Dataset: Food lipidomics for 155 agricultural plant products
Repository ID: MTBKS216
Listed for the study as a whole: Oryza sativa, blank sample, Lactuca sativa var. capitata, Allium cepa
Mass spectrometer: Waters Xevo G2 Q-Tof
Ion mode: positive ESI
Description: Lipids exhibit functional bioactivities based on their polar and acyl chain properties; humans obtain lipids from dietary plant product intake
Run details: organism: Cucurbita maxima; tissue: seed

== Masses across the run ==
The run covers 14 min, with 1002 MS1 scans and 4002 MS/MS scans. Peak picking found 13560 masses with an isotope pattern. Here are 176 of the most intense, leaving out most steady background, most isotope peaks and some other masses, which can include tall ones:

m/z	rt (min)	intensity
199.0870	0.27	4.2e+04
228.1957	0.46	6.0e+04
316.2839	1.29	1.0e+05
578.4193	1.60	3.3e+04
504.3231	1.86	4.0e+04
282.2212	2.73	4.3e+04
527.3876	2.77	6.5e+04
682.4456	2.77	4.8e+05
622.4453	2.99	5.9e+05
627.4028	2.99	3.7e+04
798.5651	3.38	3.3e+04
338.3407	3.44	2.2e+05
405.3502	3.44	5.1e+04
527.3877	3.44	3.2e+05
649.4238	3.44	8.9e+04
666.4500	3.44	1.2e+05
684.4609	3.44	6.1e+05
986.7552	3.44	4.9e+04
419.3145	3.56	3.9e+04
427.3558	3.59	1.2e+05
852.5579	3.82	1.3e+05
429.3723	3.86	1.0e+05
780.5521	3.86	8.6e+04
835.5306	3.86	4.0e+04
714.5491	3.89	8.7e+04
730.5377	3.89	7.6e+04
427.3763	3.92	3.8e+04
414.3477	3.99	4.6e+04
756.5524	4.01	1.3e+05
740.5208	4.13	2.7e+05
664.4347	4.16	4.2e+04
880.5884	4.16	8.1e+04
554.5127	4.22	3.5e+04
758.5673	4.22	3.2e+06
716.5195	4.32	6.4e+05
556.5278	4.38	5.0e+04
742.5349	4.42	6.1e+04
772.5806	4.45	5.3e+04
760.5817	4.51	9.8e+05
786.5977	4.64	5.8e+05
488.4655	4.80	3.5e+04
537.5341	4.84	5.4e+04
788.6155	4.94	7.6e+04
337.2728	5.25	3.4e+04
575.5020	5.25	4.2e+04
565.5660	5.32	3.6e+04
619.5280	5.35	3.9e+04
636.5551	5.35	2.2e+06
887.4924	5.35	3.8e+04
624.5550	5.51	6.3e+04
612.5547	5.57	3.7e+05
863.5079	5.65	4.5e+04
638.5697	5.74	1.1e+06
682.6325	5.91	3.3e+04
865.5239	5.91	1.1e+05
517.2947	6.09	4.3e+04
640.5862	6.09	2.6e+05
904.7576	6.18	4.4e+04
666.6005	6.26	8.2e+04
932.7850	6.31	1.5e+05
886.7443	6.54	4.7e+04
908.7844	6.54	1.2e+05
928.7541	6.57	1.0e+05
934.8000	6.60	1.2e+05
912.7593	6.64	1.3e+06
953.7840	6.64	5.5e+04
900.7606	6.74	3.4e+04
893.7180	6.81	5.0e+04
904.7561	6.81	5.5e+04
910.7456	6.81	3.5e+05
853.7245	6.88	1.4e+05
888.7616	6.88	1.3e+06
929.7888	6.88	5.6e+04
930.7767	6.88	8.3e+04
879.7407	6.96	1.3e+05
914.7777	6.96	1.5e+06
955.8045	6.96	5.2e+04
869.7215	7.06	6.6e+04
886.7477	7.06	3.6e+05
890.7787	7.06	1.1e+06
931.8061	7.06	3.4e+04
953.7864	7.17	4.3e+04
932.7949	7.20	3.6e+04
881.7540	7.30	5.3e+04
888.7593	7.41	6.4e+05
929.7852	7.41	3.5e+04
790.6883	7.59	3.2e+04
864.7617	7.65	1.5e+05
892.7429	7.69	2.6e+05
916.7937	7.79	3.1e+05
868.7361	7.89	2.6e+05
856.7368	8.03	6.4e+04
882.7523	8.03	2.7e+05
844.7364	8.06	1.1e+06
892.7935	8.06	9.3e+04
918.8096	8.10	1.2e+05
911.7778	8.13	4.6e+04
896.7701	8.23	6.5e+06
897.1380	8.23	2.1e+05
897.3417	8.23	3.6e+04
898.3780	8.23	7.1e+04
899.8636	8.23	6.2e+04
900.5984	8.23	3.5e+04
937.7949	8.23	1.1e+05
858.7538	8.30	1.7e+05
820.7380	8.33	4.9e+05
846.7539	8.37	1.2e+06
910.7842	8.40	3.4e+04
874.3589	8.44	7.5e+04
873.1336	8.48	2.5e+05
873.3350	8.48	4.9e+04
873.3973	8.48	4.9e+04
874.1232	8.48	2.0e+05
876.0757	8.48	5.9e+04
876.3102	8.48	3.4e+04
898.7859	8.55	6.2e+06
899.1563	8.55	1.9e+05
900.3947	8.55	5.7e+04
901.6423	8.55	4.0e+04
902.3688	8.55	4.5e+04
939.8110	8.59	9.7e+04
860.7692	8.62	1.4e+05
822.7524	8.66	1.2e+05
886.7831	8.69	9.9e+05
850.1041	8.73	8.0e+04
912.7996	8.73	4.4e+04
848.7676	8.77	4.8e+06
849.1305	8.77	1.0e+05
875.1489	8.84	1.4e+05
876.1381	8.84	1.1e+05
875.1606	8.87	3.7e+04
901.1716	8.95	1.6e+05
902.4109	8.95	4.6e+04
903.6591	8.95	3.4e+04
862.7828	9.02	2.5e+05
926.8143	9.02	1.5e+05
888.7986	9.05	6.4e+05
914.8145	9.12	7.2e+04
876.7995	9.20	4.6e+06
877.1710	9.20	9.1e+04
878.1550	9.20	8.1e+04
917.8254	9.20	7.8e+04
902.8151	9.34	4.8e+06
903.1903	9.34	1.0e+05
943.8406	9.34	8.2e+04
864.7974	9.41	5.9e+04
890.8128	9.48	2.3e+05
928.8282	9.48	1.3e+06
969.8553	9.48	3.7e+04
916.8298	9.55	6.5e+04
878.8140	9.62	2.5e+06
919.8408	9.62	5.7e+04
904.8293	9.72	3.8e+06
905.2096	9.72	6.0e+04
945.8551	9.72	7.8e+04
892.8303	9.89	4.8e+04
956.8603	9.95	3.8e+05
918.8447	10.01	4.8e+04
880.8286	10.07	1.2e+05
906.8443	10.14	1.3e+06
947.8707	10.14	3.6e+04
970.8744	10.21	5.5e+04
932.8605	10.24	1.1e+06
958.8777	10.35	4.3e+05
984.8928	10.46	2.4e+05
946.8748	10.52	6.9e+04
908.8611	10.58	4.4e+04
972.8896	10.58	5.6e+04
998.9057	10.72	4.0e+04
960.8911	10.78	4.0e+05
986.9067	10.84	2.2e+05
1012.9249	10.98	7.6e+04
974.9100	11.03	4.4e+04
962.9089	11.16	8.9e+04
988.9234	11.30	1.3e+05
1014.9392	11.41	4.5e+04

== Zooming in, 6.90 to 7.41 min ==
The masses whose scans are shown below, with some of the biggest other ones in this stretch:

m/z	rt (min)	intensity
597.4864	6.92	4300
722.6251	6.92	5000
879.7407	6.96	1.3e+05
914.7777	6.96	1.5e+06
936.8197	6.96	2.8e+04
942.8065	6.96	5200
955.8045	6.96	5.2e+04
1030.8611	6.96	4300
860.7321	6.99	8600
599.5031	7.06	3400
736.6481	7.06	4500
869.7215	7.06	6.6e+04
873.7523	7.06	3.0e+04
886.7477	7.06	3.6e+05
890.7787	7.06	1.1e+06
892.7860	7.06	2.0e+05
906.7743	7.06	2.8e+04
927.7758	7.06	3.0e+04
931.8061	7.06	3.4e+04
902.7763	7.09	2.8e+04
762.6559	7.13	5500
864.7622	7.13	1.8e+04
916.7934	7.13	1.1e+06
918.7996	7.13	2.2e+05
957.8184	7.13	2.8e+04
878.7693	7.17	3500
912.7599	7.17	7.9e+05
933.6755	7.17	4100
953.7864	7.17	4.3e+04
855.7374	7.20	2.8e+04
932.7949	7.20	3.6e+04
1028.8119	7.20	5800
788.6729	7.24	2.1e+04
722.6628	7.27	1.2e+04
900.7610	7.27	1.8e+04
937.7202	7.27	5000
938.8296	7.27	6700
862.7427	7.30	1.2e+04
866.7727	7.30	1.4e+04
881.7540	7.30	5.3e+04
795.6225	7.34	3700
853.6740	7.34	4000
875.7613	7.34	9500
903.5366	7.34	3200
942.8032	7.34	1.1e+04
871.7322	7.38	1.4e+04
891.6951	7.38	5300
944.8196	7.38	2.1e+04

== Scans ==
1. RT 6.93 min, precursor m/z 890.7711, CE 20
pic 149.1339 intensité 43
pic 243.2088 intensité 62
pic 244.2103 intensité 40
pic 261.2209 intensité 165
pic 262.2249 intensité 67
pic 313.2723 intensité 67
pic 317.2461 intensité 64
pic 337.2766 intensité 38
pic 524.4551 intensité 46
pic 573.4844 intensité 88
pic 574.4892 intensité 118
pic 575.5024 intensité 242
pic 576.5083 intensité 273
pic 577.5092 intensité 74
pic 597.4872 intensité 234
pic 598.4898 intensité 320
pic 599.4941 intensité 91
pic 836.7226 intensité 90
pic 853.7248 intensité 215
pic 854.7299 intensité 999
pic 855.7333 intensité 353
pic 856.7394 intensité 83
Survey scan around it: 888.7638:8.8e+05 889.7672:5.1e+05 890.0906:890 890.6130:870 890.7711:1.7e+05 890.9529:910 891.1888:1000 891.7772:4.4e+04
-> C55H104NO7+; most likely C55H100O7 as [M+NH4]+. No structure assigned. A better scan would help confirm this.
Peak assignments:
  261.2209 = C18H29O+
  313.2723 = C19H37O3+
  317.2461 = C21H33O2+
  573.4844 = C37H65O4+
  575.5024 = C37H67O4+
  576.5083 = C37H68O4+•
  854.7299 = C55H98O6+•

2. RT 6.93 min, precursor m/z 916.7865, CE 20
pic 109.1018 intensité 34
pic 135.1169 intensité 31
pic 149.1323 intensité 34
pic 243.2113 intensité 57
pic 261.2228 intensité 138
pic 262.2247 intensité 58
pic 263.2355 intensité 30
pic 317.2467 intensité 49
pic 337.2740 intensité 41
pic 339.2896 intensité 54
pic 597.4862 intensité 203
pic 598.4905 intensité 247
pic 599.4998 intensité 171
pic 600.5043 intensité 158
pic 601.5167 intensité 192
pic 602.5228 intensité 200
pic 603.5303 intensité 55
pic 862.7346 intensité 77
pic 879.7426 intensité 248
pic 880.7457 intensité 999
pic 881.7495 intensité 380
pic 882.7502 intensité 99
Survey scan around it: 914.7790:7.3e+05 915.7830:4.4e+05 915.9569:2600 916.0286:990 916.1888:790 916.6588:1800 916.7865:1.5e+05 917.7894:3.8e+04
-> C57H106NO7+; most likely C57H102O7 as [M+NH4]+. No structure assigned. A better scan would help confirm this.
Peak assignments:
  243.2113 = C18H27+
  261.2228 = C18H29O+
  317.2467 = C21H33O2+
  337.2740 = C21H37O3+
  339.2896 = C21H39O3+
  599.4998 = C39H67O4+
  601.5167 = C39H69O4+
  602.5228 = C39H70O4+•
  603.5303 = C39H71O4+
  880.7457 = C57H100O6+•

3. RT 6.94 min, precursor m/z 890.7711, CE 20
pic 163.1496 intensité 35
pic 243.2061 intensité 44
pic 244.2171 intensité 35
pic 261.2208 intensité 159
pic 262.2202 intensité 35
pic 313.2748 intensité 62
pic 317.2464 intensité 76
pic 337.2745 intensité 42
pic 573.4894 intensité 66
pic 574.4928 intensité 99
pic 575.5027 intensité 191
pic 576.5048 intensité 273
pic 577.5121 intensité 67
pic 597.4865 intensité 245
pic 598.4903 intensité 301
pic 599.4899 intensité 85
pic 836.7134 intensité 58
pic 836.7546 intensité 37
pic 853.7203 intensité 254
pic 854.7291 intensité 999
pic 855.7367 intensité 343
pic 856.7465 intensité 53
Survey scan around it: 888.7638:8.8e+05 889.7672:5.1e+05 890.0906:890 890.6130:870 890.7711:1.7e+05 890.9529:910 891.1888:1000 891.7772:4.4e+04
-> The ion is C55H104NO7+. A better scan would help confirm this.

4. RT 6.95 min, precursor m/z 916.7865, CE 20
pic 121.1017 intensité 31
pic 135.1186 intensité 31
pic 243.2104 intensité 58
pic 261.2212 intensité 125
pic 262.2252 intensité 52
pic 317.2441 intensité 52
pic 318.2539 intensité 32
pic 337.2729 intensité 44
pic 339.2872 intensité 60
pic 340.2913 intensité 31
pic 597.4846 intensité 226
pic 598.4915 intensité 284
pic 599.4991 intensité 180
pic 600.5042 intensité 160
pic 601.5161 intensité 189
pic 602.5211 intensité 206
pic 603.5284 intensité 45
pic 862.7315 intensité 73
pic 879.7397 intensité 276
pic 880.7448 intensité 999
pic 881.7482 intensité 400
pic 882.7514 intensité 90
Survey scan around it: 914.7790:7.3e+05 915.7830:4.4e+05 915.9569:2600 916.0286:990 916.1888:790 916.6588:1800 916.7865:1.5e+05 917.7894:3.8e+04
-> C57H106NO7+; most likely C57H102O7 as [M+NH4]+. No structure assigned. A better scan would help confirm this.
Peak assignments:
  243.2104 = C18H27+
  261.2212 = C18H29O+
  337.2729 = C21H37O3+
  339.2872 = C21H39O3+
  598.4915 = C39H66O4+•
  599.4991 = C39H67O4+
  601.5161 = C39H69O4+
  880.7448 = C57H100O6+•

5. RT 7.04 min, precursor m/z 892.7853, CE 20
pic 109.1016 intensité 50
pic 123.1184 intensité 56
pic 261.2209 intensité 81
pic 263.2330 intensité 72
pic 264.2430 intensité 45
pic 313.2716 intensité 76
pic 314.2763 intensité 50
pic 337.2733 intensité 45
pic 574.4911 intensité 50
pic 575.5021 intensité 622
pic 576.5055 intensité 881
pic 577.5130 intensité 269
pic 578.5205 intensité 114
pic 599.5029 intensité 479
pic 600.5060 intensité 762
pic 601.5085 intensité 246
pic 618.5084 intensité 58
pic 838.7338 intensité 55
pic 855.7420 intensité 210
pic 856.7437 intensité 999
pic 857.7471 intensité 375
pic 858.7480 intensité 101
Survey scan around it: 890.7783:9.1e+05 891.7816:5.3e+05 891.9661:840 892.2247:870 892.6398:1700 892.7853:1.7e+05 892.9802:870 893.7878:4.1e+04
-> The ion is C55H104NO7+. The selected precursor is its M+2 isotope peak.

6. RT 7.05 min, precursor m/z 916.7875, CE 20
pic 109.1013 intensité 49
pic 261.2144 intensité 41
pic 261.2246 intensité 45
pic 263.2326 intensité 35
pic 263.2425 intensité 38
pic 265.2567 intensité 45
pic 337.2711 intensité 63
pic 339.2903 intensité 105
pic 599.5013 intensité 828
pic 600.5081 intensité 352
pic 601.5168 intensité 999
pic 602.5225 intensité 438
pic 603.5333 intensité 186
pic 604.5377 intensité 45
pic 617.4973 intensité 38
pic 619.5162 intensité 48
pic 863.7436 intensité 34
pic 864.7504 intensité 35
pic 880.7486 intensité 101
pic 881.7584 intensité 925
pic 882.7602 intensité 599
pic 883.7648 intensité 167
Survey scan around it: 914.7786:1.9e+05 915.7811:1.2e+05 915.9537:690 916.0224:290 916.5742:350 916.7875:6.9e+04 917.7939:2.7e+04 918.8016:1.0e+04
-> The ion is C57H106NO7+.
Peak assignments:
  109.1013 = C8H13+
  339.2903 = C21H39O3+
  599.5013 = C39H67O4+
  600.5081 = C39H68O4+•
  601.5168 = C39H69O4+
  603.5333 = C39H71O4+
  880.7486 = C57H100O6+•
  881.7584 = C57H101O6+ loss of H2O + NH3
  882.7602 = C56H100NO6+

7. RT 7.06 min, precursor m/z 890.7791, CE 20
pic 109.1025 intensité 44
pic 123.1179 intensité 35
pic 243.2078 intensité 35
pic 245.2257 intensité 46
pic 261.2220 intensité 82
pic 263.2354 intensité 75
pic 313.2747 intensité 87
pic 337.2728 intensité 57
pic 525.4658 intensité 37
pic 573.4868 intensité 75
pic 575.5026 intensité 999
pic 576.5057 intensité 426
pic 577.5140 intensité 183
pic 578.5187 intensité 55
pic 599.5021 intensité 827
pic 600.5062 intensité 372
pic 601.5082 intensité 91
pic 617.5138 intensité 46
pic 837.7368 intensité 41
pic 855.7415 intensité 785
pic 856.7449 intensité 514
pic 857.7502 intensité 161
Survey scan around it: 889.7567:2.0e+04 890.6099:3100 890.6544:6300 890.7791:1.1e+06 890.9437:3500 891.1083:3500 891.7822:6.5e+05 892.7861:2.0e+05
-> The ion is C55H104NO7+.
Peak assignments:
  245.2257 = C18H29+
  261.2220 = C18H29O+
  263.2354 = C18H31O+
  313.2747 = C19H37O3+
  337.2728 = C21H37O3+
  573.4868 = C37H65O4+
  575.5026 = C37H67O4+
  617.5138 = C39H69O5+
  837.7368 = C55H97O5+ loss of 2 H2O + NH3
  855.7415 = C55H99O6+ loss of H2O + NH3
  856.7449 = C54H98NO6+

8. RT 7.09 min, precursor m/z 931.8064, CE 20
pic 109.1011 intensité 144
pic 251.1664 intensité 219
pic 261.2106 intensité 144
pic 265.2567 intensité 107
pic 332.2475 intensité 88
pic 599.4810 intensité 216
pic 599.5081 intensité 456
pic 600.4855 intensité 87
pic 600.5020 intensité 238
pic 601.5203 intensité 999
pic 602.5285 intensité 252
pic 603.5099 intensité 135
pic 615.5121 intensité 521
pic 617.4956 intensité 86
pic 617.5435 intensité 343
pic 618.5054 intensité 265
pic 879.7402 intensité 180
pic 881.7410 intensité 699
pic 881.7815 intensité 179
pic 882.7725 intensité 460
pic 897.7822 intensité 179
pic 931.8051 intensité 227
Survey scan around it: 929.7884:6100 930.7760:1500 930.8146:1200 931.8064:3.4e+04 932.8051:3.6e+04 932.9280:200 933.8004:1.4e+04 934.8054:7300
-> Ion formula probably C62H107O5+.

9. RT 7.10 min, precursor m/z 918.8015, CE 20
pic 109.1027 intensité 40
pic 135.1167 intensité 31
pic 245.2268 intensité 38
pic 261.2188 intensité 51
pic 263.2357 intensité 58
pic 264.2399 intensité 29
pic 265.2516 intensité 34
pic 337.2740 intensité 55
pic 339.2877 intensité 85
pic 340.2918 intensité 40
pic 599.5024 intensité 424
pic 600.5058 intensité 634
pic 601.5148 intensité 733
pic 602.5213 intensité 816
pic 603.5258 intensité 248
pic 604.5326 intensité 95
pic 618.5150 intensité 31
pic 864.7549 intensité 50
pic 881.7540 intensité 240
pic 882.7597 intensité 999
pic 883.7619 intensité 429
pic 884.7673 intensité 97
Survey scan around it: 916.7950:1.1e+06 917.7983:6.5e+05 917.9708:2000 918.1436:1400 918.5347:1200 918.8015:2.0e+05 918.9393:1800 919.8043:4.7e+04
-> The ion is C57H106NO7+. The selected precursor is its M+2 isotope peak.

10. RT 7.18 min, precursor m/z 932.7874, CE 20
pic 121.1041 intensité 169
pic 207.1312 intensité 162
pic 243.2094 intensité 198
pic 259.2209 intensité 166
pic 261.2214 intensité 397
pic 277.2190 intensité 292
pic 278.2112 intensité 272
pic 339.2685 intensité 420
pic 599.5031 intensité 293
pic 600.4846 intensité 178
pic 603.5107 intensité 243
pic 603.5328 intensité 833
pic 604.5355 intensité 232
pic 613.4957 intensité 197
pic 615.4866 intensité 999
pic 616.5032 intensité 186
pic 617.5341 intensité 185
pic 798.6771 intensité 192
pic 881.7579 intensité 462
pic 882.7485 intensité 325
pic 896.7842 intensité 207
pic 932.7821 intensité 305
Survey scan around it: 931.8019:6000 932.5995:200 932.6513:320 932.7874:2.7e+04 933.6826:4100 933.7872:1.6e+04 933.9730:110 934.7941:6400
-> Ion formula probably C57H106NO8+.
Peak assignments:
  243.2094 = C18H27+
  261.2214 = C18H29O+
  278.2112 = C17H28NO2+
  339.2685 = C24H35O+
  599.5031 = C39H67O4+
  600.4846 = C34H66NO7+
  603.5328 = C39H71O4+
  616.5032 = C39H68O5+•
  617.5341 = C36H73O7+
  798.6771 = C47H92NO8+
  882.7485 = C56H100NO6+
  932.7821 = C57H106NO8+ precursor

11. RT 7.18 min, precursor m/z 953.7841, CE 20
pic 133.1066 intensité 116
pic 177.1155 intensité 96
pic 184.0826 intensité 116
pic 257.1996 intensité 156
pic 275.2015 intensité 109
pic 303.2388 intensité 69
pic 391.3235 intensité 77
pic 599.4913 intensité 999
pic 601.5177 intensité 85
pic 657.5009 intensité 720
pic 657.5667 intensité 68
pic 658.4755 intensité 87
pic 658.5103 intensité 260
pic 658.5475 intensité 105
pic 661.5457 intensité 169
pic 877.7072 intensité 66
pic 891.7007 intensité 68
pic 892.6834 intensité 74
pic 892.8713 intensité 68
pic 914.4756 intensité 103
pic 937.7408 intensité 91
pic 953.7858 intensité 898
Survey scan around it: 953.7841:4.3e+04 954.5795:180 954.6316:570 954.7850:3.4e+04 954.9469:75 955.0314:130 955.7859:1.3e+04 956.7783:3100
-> Ion formula probably C59H105N2O7+. Another ion of the same compound would help confirm this.
Peak assignments:
  184.0826 = C5H14NO6+
  257.1996 = C17H25N2+
  275.2015 = C18H27O2+
  657.5009 = C40H67NO6+•
  657.5667 = C39H77O7+
  661.5457 = C44H71NO3+•
  953.7858 = C59H105N2O7+ precursor

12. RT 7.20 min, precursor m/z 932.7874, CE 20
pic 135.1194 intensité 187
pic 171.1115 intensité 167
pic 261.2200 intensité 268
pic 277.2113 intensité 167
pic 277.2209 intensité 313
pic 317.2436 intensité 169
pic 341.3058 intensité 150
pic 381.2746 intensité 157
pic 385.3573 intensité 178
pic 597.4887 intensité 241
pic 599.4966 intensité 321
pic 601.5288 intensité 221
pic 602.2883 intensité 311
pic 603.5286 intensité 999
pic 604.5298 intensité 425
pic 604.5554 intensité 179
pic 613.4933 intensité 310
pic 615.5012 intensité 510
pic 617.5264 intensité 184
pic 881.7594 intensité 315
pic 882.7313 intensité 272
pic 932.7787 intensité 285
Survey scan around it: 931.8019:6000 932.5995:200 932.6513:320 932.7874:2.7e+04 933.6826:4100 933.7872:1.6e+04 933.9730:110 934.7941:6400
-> Ion formula probably C57H106NO8+.

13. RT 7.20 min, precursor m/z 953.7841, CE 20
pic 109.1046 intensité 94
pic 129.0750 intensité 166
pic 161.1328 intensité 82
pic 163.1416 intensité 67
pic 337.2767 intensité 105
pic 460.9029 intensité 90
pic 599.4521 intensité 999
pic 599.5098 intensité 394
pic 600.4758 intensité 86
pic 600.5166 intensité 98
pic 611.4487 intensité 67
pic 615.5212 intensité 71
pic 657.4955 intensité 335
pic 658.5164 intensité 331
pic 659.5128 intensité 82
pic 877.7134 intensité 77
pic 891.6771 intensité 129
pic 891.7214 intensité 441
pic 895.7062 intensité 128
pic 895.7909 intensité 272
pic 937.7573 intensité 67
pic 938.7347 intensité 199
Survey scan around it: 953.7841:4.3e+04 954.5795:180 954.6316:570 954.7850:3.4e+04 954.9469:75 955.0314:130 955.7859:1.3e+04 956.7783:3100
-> Ion formula probably C59H105N2O7+. Another ion of the same compound would help confirm this.
Peak assignments:
  161.1328 = C12H17+
  337.2767 = C24H35N+•
  599.4521 = C37H61NO5+•
  600.5166 = C35H70NO6+
  615.5212 = C36H71O7+
  657.4955 = C40H67NO6+•
  658.5164 = C41H70O6+•
  891.7214 = C56H95N2O6+
  895.7909 = C57H103N2O5+ loss of C2H2O2
  937.7573 = C58H101N2O7+ loss of CH4

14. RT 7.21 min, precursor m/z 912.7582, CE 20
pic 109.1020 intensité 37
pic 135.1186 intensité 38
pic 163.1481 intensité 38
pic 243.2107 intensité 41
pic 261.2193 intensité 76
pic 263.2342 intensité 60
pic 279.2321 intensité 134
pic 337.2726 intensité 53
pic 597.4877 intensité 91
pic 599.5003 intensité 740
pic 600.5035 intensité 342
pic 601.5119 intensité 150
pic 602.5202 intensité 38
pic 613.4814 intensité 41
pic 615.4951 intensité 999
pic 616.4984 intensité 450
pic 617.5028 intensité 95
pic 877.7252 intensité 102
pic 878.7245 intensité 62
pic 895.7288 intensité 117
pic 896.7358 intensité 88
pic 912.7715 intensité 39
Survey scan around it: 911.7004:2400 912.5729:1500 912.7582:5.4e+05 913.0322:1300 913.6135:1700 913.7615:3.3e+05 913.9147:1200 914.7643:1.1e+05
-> Ion formula probably C57H102NO7+.
Peak assignments:
  243.2107 = C18H27+
  261.2193 = C18H29O+
  279.2321 = C18H31O2+
  337.2726 = C21H37O3+
  597.4877 = C39H65O4+
  599.5003 = C39H67O4+
  613.4814 = C39H65O5+
  615.4951 = C39H67O5+
  877.7252 = C57H97O6+ loss of H2O + NH3
  878.7245 = C56H96NO6+
  896.7358 = C56H98NO7+ loss of CH4
  912.7715 = C57H102NO7+ precursor

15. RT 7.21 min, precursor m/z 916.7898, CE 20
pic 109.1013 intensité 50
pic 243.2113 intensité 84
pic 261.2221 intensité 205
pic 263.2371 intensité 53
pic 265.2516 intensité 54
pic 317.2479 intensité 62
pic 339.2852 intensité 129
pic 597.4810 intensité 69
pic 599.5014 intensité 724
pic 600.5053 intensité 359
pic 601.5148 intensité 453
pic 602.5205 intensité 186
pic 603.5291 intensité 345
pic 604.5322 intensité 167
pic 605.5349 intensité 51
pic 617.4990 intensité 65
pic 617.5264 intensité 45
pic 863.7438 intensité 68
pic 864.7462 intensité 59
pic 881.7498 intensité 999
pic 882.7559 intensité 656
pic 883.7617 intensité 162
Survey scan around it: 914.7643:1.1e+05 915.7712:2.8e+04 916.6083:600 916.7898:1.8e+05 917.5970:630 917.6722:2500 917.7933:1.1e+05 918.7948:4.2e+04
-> The ion is C57H106NO7+. Likely class: Glycerolipids.
Peak assignments:
  109.1013 = C8H13+
  243.2113 = C18H27+
  261.2221 = C18H29O+
  263.2371 = C18H31O+
  265.2516 = C18H33O+
  317.2479 = C21H33O2+
  599.5014 = C39H67O4+
  601.5148 = C39H69O4+
  863.7438 = C57H99O5+ loss of 2 H2O + NH3
  864.7462 = C56H98NO5+
  882.7559 = C56H100NO6+

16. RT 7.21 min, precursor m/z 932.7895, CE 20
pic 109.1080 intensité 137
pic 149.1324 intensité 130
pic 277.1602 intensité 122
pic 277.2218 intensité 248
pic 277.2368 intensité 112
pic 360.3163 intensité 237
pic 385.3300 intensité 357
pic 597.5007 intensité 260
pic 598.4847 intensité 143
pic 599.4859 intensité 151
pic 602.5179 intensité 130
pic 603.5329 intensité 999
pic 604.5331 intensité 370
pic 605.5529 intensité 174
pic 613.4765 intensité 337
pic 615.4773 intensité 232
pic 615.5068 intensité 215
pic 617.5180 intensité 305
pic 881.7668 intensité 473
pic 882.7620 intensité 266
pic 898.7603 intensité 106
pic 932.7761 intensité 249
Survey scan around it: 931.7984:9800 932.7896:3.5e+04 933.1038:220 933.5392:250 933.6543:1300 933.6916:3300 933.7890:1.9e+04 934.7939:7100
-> Ion formula probably C57H106NO8+. A better scan would help confirm this.
Peak assignments:
  149.1324 = C11H17+
  277.1602 = C20H21O+
  277.2368 = C15H33O4+
  385.3300 = C23H45O4+
  599.4859 = C35H67O7+
  602.5179 = C38H68NO4+
  603.5329 = C39H71O4+
  604.5331 = C38H70NO4+
  605.5529 = C39H73O4+
  617.5180 = C39H69O5+
  898.7603 = C57H102O7+•

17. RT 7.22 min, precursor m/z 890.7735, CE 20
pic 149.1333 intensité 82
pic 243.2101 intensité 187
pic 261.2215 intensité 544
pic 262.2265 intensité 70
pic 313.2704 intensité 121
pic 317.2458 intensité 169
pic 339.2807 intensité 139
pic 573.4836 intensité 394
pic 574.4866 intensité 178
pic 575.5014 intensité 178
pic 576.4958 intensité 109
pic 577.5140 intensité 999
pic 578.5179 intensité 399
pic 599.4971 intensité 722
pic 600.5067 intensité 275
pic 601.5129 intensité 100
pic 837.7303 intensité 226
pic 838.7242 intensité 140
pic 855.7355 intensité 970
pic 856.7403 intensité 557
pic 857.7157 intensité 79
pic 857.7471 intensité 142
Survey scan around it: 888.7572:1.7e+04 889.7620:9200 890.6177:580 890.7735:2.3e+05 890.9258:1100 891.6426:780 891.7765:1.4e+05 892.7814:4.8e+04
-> The ion is C55H104NO7+. Likely class: Glycerolipids.
Peak assignments:
  149.1333 = C11H17+
  243.2101 = C18H27+
  261.2215 = C18H29O+
  317.2458 = C21H33O2+
  573.4836 = C37H65O4+
  575.5014 = C37H67O4+
  600.5067 = C39H68O4+•
  837.7303 = C55H97O5+ loss of 2 H2O + NH3
  838.7242 = C54H96NO5+
  856.7403 = C54H98NO6+
  857.7471 = C54H99NO6+•

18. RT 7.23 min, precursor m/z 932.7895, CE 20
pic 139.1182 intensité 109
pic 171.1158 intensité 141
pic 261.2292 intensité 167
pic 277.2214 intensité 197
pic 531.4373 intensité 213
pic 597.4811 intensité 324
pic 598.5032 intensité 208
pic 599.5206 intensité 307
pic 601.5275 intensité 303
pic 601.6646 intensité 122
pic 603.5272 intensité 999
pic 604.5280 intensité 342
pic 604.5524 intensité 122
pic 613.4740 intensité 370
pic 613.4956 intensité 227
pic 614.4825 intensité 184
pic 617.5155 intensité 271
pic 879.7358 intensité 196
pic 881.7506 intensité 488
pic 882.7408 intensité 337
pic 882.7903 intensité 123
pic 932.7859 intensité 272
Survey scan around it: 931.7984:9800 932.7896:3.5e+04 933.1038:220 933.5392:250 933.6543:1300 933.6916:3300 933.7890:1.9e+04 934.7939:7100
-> Ion formula probably C57H106NO8+. A better scan would help confirm this.

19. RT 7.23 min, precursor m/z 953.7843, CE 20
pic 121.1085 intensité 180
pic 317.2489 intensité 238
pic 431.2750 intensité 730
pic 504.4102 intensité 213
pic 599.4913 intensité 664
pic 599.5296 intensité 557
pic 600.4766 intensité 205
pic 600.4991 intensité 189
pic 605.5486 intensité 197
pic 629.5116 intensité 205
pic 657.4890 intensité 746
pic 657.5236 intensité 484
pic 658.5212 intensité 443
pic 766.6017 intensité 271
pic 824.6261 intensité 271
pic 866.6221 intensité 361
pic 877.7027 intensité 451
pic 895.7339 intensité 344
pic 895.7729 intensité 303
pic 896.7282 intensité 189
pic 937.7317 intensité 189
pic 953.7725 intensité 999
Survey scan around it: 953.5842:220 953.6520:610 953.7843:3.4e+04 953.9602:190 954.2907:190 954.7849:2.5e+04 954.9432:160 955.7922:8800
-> The ion is C59H105N2O7+. Another ion of the same compound would help confirm this.
Peak assignments:
  317.2489 = C21H33O2+
  599.5296 = C39H69NO3+•
  600.4766 = C38H64O5+•
  600.4991 = C38H66NO4+
  657.5236 = C40H69N2O5+
  658.5212 = C41H70O6+•
  766.6017 = C48H80NO6+
  895.7339 = C57H99O7+ loss of C2H6N2
  895.7729 = C58H103O6+ loss of CH2N2O
  896.7282 = C56H98NO7+ loss of C3H7N

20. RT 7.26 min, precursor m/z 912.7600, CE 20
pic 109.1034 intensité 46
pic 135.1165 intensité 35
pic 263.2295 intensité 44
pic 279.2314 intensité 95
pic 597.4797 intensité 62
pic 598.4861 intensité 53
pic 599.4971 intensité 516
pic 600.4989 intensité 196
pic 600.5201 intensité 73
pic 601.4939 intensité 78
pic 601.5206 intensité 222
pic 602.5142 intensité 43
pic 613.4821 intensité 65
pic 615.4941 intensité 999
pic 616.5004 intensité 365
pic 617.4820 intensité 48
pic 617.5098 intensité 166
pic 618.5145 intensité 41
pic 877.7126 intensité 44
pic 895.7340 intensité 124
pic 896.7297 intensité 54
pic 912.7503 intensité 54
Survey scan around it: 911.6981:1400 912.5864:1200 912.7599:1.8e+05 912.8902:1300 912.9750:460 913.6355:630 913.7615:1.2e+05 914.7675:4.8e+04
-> Ion formula probably C57H102NO7+.
Peak assignments:
  279.2314 = C18H31O2+
  598.4861 = C38H64NO4+
  600.5201 = C35H70NO6+
  601.5206 = C39H69O4+
  602.5142 = C38H68NO4+
  613.4821 = C39H65O5+
  615.4941 = C39H67O5+
  617.4820 = C38H65O6+
  617.5098 = C39H69O5+
  895.7340 = C57H99O7+ loss of NH3
  896.7297 = C56H98NO7+ loss of CH4

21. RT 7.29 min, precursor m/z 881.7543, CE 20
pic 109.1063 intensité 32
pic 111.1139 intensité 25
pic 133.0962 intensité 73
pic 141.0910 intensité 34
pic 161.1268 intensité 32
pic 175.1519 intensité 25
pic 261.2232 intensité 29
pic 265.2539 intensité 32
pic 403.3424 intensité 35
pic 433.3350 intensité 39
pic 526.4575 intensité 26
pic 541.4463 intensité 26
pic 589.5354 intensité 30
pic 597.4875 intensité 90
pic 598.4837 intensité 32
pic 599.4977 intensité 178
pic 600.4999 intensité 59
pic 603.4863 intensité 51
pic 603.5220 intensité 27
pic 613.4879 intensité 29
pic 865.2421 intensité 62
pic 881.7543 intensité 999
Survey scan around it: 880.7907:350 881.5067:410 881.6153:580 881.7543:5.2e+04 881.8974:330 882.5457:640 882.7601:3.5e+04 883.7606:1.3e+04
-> Ion formula probably C57H101O6+.

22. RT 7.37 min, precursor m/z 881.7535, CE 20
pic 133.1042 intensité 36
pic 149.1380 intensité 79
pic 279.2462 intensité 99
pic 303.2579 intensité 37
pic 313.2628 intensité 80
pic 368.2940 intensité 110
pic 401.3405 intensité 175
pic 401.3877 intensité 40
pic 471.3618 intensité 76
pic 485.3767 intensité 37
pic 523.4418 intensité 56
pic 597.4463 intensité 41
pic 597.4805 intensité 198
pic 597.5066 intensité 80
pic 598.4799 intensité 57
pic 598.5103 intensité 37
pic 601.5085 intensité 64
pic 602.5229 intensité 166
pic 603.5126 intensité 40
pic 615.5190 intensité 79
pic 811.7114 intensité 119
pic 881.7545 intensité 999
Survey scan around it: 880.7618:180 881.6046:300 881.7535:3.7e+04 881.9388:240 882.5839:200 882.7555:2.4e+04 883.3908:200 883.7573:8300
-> Ion formula probably C57H101O6+. A better scan would help confirm this.

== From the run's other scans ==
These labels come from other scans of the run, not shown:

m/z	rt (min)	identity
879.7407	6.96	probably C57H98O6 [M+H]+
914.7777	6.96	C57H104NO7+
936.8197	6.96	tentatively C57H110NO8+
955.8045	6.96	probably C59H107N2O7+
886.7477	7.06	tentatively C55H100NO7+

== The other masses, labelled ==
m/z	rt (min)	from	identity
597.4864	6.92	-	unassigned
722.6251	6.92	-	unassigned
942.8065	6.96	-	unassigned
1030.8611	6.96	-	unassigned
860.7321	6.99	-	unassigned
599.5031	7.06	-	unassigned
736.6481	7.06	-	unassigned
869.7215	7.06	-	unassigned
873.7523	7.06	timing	probably [M+H]+ of the molecule that gives 890.7787 (C55H100O7)
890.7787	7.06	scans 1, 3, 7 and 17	probably C55H100O7 [M+NH4]+
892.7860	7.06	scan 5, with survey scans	probably an isotope peak of 890.7787
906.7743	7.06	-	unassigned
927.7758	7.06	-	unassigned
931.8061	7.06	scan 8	tentatively C62H107O5+
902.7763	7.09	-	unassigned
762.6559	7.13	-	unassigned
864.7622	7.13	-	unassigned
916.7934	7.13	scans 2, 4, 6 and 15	probably C57H102O7 [M+NH4]+
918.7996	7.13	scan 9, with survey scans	probably an isotope peak of 916.7934
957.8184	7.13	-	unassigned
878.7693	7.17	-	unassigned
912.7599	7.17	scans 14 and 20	tentatively C57H102NO7+
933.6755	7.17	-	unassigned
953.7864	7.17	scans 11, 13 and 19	tentatively C59H105N2O7+
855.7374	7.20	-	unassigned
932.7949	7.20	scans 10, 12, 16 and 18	tentatively C57H106NO8+
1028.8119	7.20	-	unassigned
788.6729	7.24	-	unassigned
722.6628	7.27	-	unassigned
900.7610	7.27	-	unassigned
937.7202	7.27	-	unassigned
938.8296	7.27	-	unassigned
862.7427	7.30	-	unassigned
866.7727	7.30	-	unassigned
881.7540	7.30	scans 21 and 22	tentatively C57H101O6+
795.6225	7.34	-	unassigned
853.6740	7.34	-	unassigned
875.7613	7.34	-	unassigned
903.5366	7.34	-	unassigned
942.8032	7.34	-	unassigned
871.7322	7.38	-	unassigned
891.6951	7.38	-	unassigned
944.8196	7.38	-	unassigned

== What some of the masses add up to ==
- At 7.06 min, 2 masses probably come from one molecule, C55H100O7: 890.7787 [M+NH4]+ and 873.7523 [M+H]+.